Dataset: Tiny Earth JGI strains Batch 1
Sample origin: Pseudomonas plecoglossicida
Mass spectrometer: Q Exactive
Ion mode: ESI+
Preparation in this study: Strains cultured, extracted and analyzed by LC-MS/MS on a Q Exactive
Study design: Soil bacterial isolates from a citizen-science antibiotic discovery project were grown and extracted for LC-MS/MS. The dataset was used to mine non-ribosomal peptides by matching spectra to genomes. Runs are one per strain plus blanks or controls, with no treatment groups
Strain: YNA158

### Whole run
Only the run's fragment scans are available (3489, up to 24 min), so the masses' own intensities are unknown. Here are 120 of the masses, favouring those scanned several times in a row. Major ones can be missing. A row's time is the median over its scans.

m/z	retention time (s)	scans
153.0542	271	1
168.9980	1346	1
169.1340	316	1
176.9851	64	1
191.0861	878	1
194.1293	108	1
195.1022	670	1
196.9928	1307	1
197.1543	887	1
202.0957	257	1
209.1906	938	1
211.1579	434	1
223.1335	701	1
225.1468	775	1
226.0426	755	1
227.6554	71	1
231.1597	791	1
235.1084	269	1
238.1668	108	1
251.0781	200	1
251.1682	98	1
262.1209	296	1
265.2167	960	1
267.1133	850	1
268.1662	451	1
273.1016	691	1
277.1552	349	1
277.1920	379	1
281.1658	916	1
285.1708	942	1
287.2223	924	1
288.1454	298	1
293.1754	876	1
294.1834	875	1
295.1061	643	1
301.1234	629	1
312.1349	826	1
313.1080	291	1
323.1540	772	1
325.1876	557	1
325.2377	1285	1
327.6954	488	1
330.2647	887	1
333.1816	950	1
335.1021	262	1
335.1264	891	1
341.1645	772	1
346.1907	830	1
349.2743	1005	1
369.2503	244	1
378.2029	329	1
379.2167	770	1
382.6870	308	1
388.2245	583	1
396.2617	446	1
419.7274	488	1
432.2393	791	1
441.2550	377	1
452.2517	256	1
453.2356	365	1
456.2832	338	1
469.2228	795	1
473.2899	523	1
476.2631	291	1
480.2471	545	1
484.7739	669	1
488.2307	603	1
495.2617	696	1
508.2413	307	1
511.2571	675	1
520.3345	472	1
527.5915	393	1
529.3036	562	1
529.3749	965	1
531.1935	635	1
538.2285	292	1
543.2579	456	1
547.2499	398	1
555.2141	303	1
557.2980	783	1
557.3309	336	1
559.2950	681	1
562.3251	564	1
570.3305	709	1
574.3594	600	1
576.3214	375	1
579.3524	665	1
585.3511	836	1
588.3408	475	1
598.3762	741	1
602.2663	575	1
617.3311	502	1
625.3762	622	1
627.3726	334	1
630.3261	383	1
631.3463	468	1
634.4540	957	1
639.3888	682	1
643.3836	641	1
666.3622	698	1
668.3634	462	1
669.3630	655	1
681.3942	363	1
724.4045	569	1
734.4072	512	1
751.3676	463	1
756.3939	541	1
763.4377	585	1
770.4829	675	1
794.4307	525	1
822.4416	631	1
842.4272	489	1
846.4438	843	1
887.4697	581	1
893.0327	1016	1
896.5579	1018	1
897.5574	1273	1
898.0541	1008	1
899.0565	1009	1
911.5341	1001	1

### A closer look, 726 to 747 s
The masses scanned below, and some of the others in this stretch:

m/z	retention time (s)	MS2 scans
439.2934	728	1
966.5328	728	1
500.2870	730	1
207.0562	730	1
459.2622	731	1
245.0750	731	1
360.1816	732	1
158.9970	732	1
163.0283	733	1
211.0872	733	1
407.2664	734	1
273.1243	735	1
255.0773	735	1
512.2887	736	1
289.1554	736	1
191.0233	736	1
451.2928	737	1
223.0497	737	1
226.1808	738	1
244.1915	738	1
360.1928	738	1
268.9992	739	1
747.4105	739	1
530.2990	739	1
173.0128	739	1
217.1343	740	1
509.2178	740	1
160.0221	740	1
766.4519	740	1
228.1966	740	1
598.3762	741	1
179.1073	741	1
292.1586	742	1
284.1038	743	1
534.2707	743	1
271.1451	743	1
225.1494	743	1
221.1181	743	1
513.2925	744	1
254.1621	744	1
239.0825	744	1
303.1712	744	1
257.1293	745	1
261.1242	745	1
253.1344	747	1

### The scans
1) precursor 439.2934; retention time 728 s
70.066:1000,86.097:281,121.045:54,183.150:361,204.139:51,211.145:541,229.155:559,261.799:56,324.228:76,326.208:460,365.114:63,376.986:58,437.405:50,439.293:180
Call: Likely formula C22H38N4O5 ([M+H]+, ion C22H39N4O5+). (p = 0.98). Class: Polypeptides.
Assigned peaks: m/z 70.066 C4H8N+ | m/z 86.097 C5H12N+ | m/z 183.150 C10H19N2O+ | m/z 204.139 C13H18NO+ | m/z 211.145 C11H19N2O2+ | m/z 229.155 C11H21N2O3+ | m/z 326.208 C16H28N3O4+ (loss of C6H11NO) | m/z 439.293 C22H39N4O5+ precursor
Chance of each structure for C22H38N4O5 [M+H]+: CC(C)CC(N)C(=O)N1CCCC1C(=O)N1CCCC1C(=O)NC(CC(C)C)C(=O)O 4% | CCC(C)C(NC(=O)C1CCCN1C(=O)C1CCCN1C(=O)C(N)CC(C)C)C(=O)O (in silico) 4% | CCC(C)C(N)C(=O)N1CCCC1C(=O)N1CCCC1C(=O)NC(C(=O)O)C(C)CC (in silico) 3% | CCC(C)C(N)C(=O)N1CCCC1C(=O)N1CCCC1C(=O)NC(CC(C)C)C(=O)O (in silico) 3% | not listed 86%

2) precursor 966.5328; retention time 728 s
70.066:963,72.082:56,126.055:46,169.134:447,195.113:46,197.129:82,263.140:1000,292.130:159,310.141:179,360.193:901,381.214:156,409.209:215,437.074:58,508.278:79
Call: Likely formula C48H71N9O12 ([M+H]+, ion C48H72N9O12+). (p = 0.75).
Assigned peaks: m/z 70.066 C4H8N+ | m/z 72.082 C4H10N+ | m/z 126.055 C6H8NO2+ | m/z 169.134 C9H17N2O+ | m/z 195.113 C10H15N2O2+ | m/z 197.129 C10H17N2O2+ | m/z 263.140 C14H19N2O3+ | m/z 292.130 C14H18N3O4+ | m/z 310.141 C14H20N3O5+ | m/z 360.193 C19H26N3O4+

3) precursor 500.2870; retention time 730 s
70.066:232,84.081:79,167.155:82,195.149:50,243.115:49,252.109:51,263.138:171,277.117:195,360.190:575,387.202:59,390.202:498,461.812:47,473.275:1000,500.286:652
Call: Tentative composition C26H38N5O5+. This ion alone may not settle the call.

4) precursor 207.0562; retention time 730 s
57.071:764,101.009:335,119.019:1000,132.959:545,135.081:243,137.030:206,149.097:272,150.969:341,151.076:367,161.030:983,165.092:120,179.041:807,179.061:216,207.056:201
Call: Tentative composition C13H7N2O+. This scan alone may not settle the call. Some main peaks are unassigned, so the spectrum may be mixed.

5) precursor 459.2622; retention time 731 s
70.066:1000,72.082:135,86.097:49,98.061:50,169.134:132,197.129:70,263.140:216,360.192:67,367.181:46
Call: Likely formula C24H34N4O5 ([M+H]+, ion C24H35N4O5+). (p = 0.99). Class: Polypeptides.
Assigned peaks: m/z 70.066 C4H8N+ | m/z 72.082 C4H10N+ | m/z 86.097 C5H12N+ | m/z 98.061 C5H8NO+ | m/z 169.134 C9H17N2O+ | m/z 197.129 C10H17N2O2+ | m/z 263.140 C14H19N2O3+ (loss of C10H16N2O2) | m/z 360.192 C19H26N3O4+ (loss of C5H9NO)
Chance of each structure for C24H34N4O5 [M+H]+: CC(C)C(N)C(=O)N1CCCC1C(=O)N1CCCC1C(=O)NC(Cc1ccccc1)C(=O)O (in silico) 22% | not listed 78%

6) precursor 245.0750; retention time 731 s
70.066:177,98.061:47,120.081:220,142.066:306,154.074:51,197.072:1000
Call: Likely formula C13H12N2OS ([M+H]+, ion C13H13N2OS+). (p = 0.74).
Assigned peaks: m/z 70.066 C4H8N+ (loss of C9H5NOS) | m/z 98.061 C5H8NO+ (loss of C8H5NS) | m/z 120.081 C8H10N+ (loss of C5H3NOS) | m/z 142.066 C10H8N+ (loss of C3H5NOS) | m/z 197.072 C12H9N2O+ (loss of CH4S)

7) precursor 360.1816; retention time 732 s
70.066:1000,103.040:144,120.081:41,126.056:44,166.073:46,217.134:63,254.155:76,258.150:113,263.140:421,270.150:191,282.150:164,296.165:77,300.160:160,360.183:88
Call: Tentative composition C20H26NO5+. (p = 0.81).
Assigned peaks: m/z 70.066 C4H8N+ | m/z 103.040 C4H7O3+ | m/z 120.081 C8H10N+ | m/z 126.056 C6H8NO2+ | m/z 254.155 C17H20NO+ (loss of C3H6O4) | m/z 258.150 C16H20NO2+ (loss of C4H6O3) | m/z 270.150 C17H20NO2+ (loss of C3H6O3) | m/z 282.150 C18H20NO2+ (loss of C2H6O3) | m/z 296.165 C19H22NO2+ (loss of CH2O2 + H2O) | m/z 300.160 C18H22NO3+ (loss of C2H4O2) | m/z 360.183 C20H26NO5+ precursor

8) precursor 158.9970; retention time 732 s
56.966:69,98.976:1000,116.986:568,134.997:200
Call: Likely inorganic or metal-containing ion. (p = 0.80)

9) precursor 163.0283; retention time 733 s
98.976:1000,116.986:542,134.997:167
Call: Likely inorganic or metal-containing ion. (p = 0.80)

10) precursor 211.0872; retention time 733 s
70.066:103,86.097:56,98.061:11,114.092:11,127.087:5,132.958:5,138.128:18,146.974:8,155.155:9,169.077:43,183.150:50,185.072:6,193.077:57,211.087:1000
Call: Likely formula C13H10N2O ([M+H]+, ion C13H11N2O+).

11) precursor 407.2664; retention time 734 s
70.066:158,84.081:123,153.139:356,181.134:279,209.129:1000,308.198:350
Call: Likely formula C21H34N4O4 ([M+H]+, ion C21H35N4O4+). (p = 0.90). Class: Carboxylic acids and derivatives.
Assigned peaks: m/z 70.066 C4H8N+ | m/z 84.081 C5H10N+ | m/z 153.139 C9H17N2+ | m/z 181.134 C10H17N2O+ | m/z 209.129 C11H17N2O2+ (loss of C10H18N2O2) | m/z 308.198 C16H26N3O3+ (loss of C5H9NO)

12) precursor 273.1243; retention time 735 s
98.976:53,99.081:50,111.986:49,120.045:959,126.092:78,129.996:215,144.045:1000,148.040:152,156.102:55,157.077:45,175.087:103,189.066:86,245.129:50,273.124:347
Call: Likely formula C15H16N2O3 ([M+H]+, ion C15H17N2O3+). (p = 0.83).
Assigned peaks: m/z 99.081 C6H11O+ (loss of C9H6N2O2) | m/z 120.045 C7H6NO+ (loss of C8H11NO2) | m/z 126.092 C7H12NO+ (loss of C8H5NO2) | m/z 144.045 C9H6NO+ (loss of C6H11NO2) | m/z 148.040 C8H6NO2+ (loss of C7H11NO) | m/z 157.077 C10H9N2+ (loss of C5H8O3) | m/z 175.087 C10H11N2O+ (loss of C5H6O2) | m/z 189.066 C10H9N2O2+ (loss of C5H8O) | m/z 245.129 C14H17N2O2+ (loss of CO) | m/z 273.124 C15H17N2O3+ precursor

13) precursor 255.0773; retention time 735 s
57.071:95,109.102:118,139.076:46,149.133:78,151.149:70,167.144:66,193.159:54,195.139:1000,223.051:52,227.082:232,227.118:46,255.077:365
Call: Ion formula C14H11N2O3+; adduct and structure open. This scan alone may not settle the call. Some main peaks are unassigned, so the spectrum may be mixed.

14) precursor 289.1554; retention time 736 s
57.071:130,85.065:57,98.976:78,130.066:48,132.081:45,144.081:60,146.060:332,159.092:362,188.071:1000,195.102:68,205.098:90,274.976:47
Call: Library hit: Trp-C5:0; C16H20N2O3; [M+H]+; CCCCC(=O)NC(Cc1c[nH]c2ccccc12)C(=O)O.
Assigned peaks: m/z 57.071 C4H9+ (piece *CCCC) | m/z 85.065 C5H9O+ (piece *C(=O)CCCC) | m/z 130.066 C9H8N+ indolylmethyl (quinolinium) | m/z 132.081 C9H10N+ (piece *Cc1c[nH]c2ccccc12) | m/z 144.081 C10H10N+ (loss of C6H11NO3) | m/z 146.060 C9H8NO+ (loss of C7H13NO2) | m/z 159.092 C10H11N2+ tryptophan immonium | m/z 188.071 C11H10NO2+ (piece *C(Cc1c[nH]c2ccccc12)C(=O)O) | m/z 205.098 C11H13N2O2+ (piece *NC(Cc1c[nH]c2ccccc12)C(=O)O)

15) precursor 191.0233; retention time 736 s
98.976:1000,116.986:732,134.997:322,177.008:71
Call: Probably not a sample metabolite as such: calcium adduct ion, CaC5H11O5+. (p = 0.88)

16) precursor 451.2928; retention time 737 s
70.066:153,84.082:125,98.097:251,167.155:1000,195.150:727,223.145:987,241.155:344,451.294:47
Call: Tentative composition C23H39N4O5+. (p = 0.51).
Assigned peaks: m/z 70.066 C4H8N+ | m/z 84.082 C5H10N+ | m/z 98.097 C6H12N+ | m/z 167.155 C10H19N2+ | m/z 195.150 C11H19N2O+ | m/z 223.145 C12H19N2O2+ | m/z 241.155 C12H21N2O3+ | m/z 451.294 C23H39N4O5+ precursor

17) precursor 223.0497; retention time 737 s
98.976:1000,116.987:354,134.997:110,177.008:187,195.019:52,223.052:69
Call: Probably not a sample metabolite as such: calcium adduct ion, CaC6H15O6+. (p = 0.97)

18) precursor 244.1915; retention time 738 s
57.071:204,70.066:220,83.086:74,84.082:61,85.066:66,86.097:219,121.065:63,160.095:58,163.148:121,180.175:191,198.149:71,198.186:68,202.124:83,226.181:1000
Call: Likely formula C13H25NO3 ([M+H]+, ion C13H26NO3+). (p = 0.78).
Assigned peaks: m/z 57.071 C4H9+ (loss of C9H17NO3) | m/z 70.066 C4H8N+ (loss of C9H18O3) | m/z 83.086 C6H11+ (loss of C7H15NO3) | m/z 84.082 C5H10N+ (loss of C8H16O3) | m/z 85.066 C5H9O+ (loss of C8H17NO2) | m/z 86.097 C5H12N+ (loss of C8H14O3) | m/z 121.065 C8H9O+ | m/z 163.148 C12H19+ | m/z 180.175 C12H22N+ (loss of CH2O2 + H2O) | m/z 198.149 C11H20NO2+ (loss of C2H6O) | m/z 198.186 C12H24NO+ (loss of CH2O2) | m/z 226.181 C13H24NO2+ (loss of H2O)
Chance of each structure for C13H25NO3 [M+H]+: CCCCCC(CC)N1CC(O)CC1C(=O)O 9% | CCCCCC(O)C=CCNCCCC(=O)O 8% | N-Undecanoylglycine, CCCCCCCCCCC(=O)NCC(=O)O 6% | CC(C)=CCCC(C)CNC(C(=O)O)C(C)O 5% | not listed 72%

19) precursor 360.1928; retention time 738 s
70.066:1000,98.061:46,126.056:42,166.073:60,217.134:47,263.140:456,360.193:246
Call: Tentatively Pro-Pro-Phe, O=C(O)C(Cc1ccccc1)NC(=O)C1CCCN1C(=O)C1CCCN1 or a related isomer (C19H25N3O4, [M+H]+). (p = 0.52). Class: Polypeptides.
Assigned peaks: m/z 70.066 C4H8N+ | m/z 98.061 C5H8NO+ | m/z 126.056 C6H8NO2+ | m/z 217.134 C13H17N2O+ (loss of C6H9NO3) | m/z 263.140 C14H19N2O3+ (loss of C5H7NO) | m/z 360.193 C19H26N3O4+ precursor
Chance of each structure for C19H25N3O4 [M+H]+: Pro-Pro-Phe, O=C(O)C(Cc1ccccc1)NC(=O)C1CCCN1C(=O)C1CCCN1 42% | not listed 58%

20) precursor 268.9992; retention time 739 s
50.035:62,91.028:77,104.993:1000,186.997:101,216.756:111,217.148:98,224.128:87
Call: Probably not a sample metabolite as such: salt cluster ion, C6H9O6Na4+. This scan alone may not settle the call. (p = 0.94)

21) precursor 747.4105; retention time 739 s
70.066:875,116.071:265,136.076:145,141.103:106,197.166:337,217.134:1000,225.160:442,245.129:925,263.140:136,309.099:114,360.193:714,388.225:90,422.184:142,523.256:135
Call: Small ions: 141.103 C7H13N2O+, 136.076 C8H10NO+, 116.071 C5H10NO2+. No confident formula. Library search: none.

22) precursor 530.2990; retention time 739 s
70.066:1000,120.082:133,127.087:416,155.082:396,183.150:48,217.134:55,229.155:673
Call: Ion formula C27H40N5O6+; adduct and structure open. (p = 1.00). Class: Polypeptides.
Assigned peaks: m/z 70.066 C4H8N+ | m/z 120.082 C8H10N+ | m/z 127.087 C6H11N2O+ | m/z 155.082 C7H11N2O2+ | m/z 183.150 C10H19N2O+ | m/z 217.134 C13H17N2O+ | m/z 229.155 C11H21N2O3+

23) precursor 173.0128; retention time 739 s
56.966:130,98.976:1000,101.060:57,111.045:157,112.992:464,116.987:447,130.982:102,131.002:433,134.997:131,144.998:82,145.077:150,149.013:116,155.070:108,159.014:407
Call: Probably not a sample metabolite as such: calcium adduct ion, CaC5H9O4+. (p = 0.53)

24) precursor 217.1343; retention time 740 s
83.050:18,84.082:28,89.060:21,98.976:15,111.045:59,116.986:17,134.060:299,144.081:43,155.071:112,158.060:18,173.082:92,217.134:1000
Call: Likely formula C13H16N2O ([M+H]+, ion C13H17N2O+). (p = 0.73).
Assigned peaks: m/z 83.050 C5H7O+ (loss of C8H10N2) | m/z 84.082 C5H10N+ (loss of C8H7NO) | m/z 134.060 C8H8NO+ (loss of C5H9N) | m/z 144.081 C10H10N+ (loss of C3H7NO) | m/z 158.060 C10H8NO+ (loss of C3H9N) | m/z 217.134 C13H17N2O+ precursor
Chance of each structure for C13H16N2O [M+H]+: 1-(4-piperidinyl)-1,3-dihydro-2h-indol-2-one, O=C1Cc2ccccc2N1C1CCNCC1 13% | not listed 87%

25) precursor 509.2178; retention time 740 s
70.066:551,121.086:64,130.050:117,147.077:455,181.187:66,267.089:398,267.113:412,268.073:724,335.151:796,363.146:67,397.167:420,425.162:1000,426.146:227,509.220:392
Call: [M+H]+ of C24H33ClN4O6: Belnacasan, CCOC1OC(=O)CC1NC(=O)C1CCCN1C(=O)C(NC(=O)c1ccc(N)c(Cl)c1)C(C)(C)C, or an isomer much like it. (p = 0.91). Class: Carboxylic acids and derivatives.
Assigned peaks: m/z 70.066 C4H8N+ | m/z 121.086 C5H13O3+ | m/z 130.050 C5H8NO3+ | m/z 147.077 C5H11N2O3+ | m/z 267.089 C14H11N4O2+ | m/z 267.113 C16H15N2O2+ | m/z 268.073 C14H10N3O3+ | m/z 397.167 C20H28ClNO5+• | m/z 425.162 C21H28ClNO6+• | m/z 426.146 C22H23ClN4O3+• | m/z 509.220 C24H34ClN4O6+ precursor

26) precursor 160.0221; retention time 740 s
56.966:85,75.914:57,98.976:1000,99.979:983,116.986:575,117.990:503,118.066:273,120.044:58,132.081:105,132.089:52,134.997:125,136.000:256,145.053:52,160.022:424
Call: No confident formula. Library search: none.

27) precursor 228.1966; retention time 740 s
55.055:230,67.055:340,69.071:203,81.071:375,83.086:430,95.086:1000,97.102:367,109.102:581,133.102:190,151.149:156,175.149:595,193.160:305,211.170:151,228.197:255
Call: Ion formula C13H26NO2+; adduct and structure open. (p = 1.00). Class: Fatty Acyls.
Assigned peaks: m/z 55.055 C4H7+ (loss of C9H19NO2) | m/z 67.055 C5H7+ (loss of C8H19NO2) | m/z 69.071 C5H9+ (loss of C8H17NO2) | m/z 81.071 C6H9+ (loss of C7H17NO2) | m/z 83.086 C6H11+ (loss of C7H15NO2) | m/z 95.086 C7H11+ (loss of C6H15NO2) | m/z 97.102 C7H13+ (loss of C6H13NO2) | m/z 109.102 C8H13+ (loss of C5H13NO2) | m/z 133.102 C10H13+ | m/z 151.149 C11H19+ (loss of C2H7NO2) | m/z 175.149 C13H19+ (loss of 2 H2O + NH3) | m/z 193.160 C13H21O+ (loss of H2O + NH3) | m/z 211.170 C13H23O2+ (loss of NH3) | m/z 228.197 C13H26NO2+ precursor

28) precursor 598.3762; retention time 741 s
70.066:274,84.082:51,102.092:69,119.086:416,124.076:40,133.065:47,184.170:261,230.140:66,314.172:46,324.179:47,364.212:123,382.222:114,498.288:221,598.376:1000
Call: Small ions: 133.065 C9H9O+, 124.076 C7H10NO+, 119.086 C9H11+, 102.092 C5H12NO+. No confident formula. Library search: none.

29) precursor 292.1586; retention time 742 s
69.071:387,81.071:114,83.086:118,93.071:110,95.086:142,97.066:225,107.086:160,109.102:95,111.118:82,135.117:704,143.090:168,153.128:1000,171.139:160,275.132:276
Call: Ion formula C13H26NO4S+; adduct and structure open. (p = 0.99). Class: Carboxylic acids and derivatives.
Assigned peaks: m/z 69.071 C5H9+ | m/z 81.071 C6H9+ | m/z 83.086 C6H11+ | m/z 93.071 C7H9+ | m/z 95.086 C7H11+ (loss of C6H15NO4S) | m/z 97.066 C6H9O+ (loss of C7H17NO3S) | m/z 107.086 C8H11+ | m/z 109.102 C8H13+ (loss of C5H13NO4S) | m/z 111.118 C8H15+ (loss of C5H11NO4S) | m/z 135.117 C10H15+ | m/z 143.090 C8H15S+ (loss of C5H11NO4) | m/z 153.128 C10H17O+ (loss of C3H9NO3S) | m/z 171.139 C10H19O2+ (loss of C3H7NO2S) | m/z 275.132 C13H23O4S+ (loss of NH3)

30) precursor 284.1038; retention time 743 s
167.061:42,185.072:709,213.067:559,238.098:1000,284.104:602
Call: Likely formula C15H13N3O3 ([M+H]+, ion C15H14N3O3+). (p = 1.00).
Assigned peaks: m/z 167.061 C11H7N2+ (loss of C4H7NO3) | m/z 185.072 C11H9N2O+ (loss of C4H5NO2) | m/z 213.067 C12H9N2O2+ (loss of C3H5NO) | m/z 238.098 C14H12N3O+ (loss of CH2O2) | m/z 284.104 C15H14N3O3+ precursor
Chance of each structure for C15H13N3O3 [M+H]+: 2-(9H-pyrido[3,4-b]indole-3-carbonylamino)propanoic acid, CC(NC(=O)c1cc2c(cn1)[nH]c1ccccc12)C(=O)O 29% | CC(NC(=O)c1nccc2c1[nH]c1ccccc12)C(=O)O (in silico) 15% | not listed 56%

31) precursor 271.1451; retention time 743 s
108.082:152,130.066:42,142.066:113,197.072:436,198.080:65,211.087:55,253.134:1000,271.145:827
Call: Likely formula C16H18N2O2 ([M+H]+, ion C16H19N2O2+). (p = 0.90).
Assigned peaks: m/z 108.082 C7H10N+ (loss of C9H9NO2) | m/z 130.066 C9H8N+ (loss of C7H11NO2) | m/z 142.066 C10H8N+ (loss of C6H11NO2) | m/z 197.072 C12H9N2O+ (loss of C4H10O) | m/z 211.087 C13H11N2O+ (loss of C3H8O) | m/z 253.134 C16H17N2O+ (loss of H2O) | m/z 271.145 C16H19N2O2+ precursor

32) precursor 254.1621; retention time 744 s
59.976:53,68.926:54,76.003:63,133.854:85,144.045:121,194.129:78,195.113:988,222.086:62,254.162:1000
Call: Likely formula C11H19N5O2 ([M+H]+, ion C11H20N5O2+). This scan alone may not settle the call. (p = 0.72).
Assigned peaks: m/z 194.129 C10H16N3O+ (loss of CH4N2O) | m/z 195.113 C10H15N2O2+ (loss of CH5N3) | m/z 254.162 C11H20N5O2+ precursor
Chance of each structure for C11H19N5O2 [M+H]+: Verpacamide A, NC(N)=NCCCC1NC(=O)C2CCCN2C1=O 42% | not listed 58%

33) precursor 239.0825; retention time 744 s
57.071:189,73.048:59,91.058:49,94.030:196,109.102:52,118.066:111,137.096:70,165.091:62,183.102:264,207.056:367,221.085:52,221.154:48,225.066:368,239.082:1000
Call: Tentative composition C14H11N2O2+. (p = 0.51).
Assigned peaks: m/z 94.030 C5H4NO+ (loss of C9H7NO) | m/z 118.066 C8H8N+ (loss of C6H3NO2) | m/z 207.056 C13H7N2O+ (loss of CH4O) | m/z 225.066 C13H9N2O2+ (loss of CH2) | m/z 239.082 C14H11N2O2+ precursor
Chance of each structure for C14H10N2O2 [M+H]+: methyl phenazine-1-carboxylate, COC(=O)c1cccc2nc3ccccc3nc12 44% | not listed 56%

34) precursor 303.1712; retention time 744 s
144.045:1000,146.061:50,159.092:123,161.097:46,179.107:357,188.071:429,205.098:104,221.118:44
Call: Likely formula C17H22N2O3 ([M+H]+, ion C17H23N2O3+). (p = 0.97). Class: Carboxylic acids and derivatives.
Assigned peaks: m/z 144.045 C9H6NO+ (loss of C8H17NO2) | m/z 146.061 C9H8NO+ (loss of C8H15NO2) | m/z 159.092 C10H11N2+ (loss of C7H12O3) | m/z 161.097 C11H13O+ (loss of C6H10N2O2) | m/z 179.107 C11H15O2+ (loss of C6H8N2O) | m/z 188.071 C11H10NO2+ (loss of C6H13NO) | m/z 205.098 C11H13N2O2+ (loss of C6H10O) | m/z 221.118 C13H17O3+ (loss of C4H6N2)
Chance of each structure for C17H22N2O3 [M+H]+: CC(C)C(C)C(=O)NC(Cc1c[nH]c2ccccc12)C(=O)O 24% | 2-(hexanoylamino)-3-(1H-indol-3-yl)propanoic acid, CCCCCC(=O)NC(Cc1c[nH]c2ccccc12)C(=O)O (in silico) 5% | 3-(1H-indol-3-yl)-2-(3-methylpentanoylamino)propanoic acid, CCC(C)CC(=O)NC(Cc1c[nH]c2ccccc12)C(=O)O 4% | not listed 67%

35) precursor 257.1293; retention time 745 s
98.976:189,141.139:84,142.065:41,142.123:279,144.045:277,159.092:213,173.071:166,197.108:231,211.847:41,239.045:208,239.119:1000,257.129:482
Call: Ion formula C15H17N2O2+; adduct and structure open. (p = 1.00). Class: Quinolines and derivatives.
Assigned peaks: m/z 142.065 C10H8N+ (loss of C5H9NO2) | m/z 144.045 C9H6NO+ (loss of C6H11NO) | m/z 159.092 C10H11N2+ (loss of C5H6O2) | m/z 173.071 C10H9N2O+ (loss of C5H8O) | m/z 197.108 C13H13N2+ (loss of C2H4O2) | m/z 239.119 C15H15N2O+ (loss of H2O) | m/z 257.129 C15H17N2O2+ precursor

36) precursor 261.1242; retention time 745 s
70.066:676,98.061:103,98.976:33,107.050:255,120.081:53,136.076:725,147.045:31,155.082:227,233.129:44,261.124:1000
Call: Neutral formula C14H16N2O3 ([M+H]+); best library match cyclo(tyrosyl-prolyl), SMILES O=C1C(Cc2ccc(O)cc2)N=C(O)C2CCCN12. (Organic acids and derivatives > Carboxylic acids and derivatives).
Assigned peaks: m/z 70.066 C4H8N+ pyrrolinium (proline/pyrrolidine immonium) | m/z 98.061 C5H8NO+ (loss of C9H9NO2) | m/z 107.050 C7H7O+ hydroxybenzyl | m/z 136.076 C8H10NO+ tyrosine immonium | m/z 147.045 C9H7O2+ (loss of C5H10N2O) | m/z 155.082 C7H11N2O2+ (piece *C1N=C(O)C2CCCN2C1=O) | m/z 233.129 C13H17N2O2+ (loss of CO) | m/z 261.124 C14H17N2O3+ precursor

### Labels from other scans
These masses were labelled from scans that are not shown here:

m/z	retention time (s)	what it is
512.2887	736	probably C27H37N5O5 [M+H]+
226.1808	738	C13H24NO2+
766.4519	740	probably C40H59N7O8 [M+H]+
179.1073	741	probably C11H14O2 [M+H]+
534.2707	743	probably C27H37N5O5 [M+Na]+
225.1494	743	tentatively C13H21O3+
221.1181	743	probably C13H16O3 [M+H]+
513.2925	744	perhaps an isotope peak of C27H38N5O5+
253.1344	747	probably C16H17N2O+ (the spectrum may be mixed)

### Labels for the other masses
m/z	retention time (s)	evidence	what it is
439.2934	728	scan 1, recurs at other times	probably C22H38N4O5 [M+H]+ (perhaps background, or a peak's tail)
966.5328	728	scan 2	probably C48H71N9O12 [M+H]+
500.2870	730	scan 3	tentatively C26H38N5O5+
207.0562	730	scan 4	tentatively C13H7N2O+ (the spectrum may be mixed)
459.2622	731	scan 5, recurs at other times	probably C24H34N4O5 [M+H]+ (perhaps background, or a peak's tail)
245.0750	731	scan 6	probably C13H12N2OS [M+H]+
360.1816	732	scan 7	tentatively C20H26NO5+
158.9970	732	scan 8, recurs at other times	probably an inorganic or metal-containing ion (perhaps background, or a peak's tail)
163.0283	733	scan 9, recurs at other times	probably an inorganic or metal-containing ion (perhaps background, or a peak's tail)
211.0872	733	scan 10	probably C13H10N2O [M+H]+
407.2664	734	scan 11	probably C21H34N4O4 [M+H]+
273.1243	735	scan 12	probably C15H16N2O3 [M+H]+
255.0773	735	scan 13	probably C14H11N2O3+ (the spectrum may be mixed)
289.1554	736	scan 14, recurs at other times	putatively Trp-C5:0, C16H20N2O3 [M+H]+ (perhaps background, or a peak's tail)
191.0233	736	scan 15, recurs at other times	probably a calcium adduct ion (perhaps background, or a peak's tail)
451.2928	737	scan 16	tentatively C23H39N4O5+
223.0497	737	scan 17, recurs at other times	probably a calcium adduct ion (perhaps background, or a peak's tail)
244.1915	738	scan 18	probably C13H25NO3 [M+H]+
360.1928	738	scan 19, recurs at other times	tentatively Pro-Pro-Phe or an isomer, C19H25N3O4 [M+H]+ (perhaps background, or a peak's tail)
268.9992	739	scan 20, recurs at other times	probably a salt cluster ion (perhaps background, or a peak's tail)
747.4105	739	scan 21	unknown
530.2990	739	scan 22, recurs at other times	C27H40N5O6+ (perhaps background, or a peak's tail)
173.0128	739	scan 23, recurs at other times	probably a calcium adduct ion (perhaps background, or a peak's tail)
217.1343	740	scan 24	probably C13H16N2O [M+H]+
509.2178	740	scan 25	Belnacasan or an isomer, C24H33ClN4O6 [M+H]+
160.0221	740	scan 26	unknown
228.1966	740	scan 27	C13H26NO2+
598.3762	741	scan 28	unknown
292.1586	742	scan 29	C13H26NO4S+
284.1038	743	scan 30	probably C15H13N3O3 [M+H]+
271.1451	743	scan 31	probably C16H18N2O2 [M+H]+
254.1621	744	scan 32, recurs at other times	probably C11H19N5O2 [M+H]+ (perhaps background, or a peak's tail)
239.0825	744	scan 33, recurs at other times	tentatively C14H11N2O2+ (perhaps background, or a peak's tail)
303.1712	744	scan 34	probably C17H22N2O3 [M+H]+
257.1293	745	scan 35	C15H17N2O2+
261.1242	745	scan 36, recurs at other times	putatively cyclo(tyrosyl-prolyl), C14H16N2O3 [M+H]+ (perhaps background, or a peak's tail)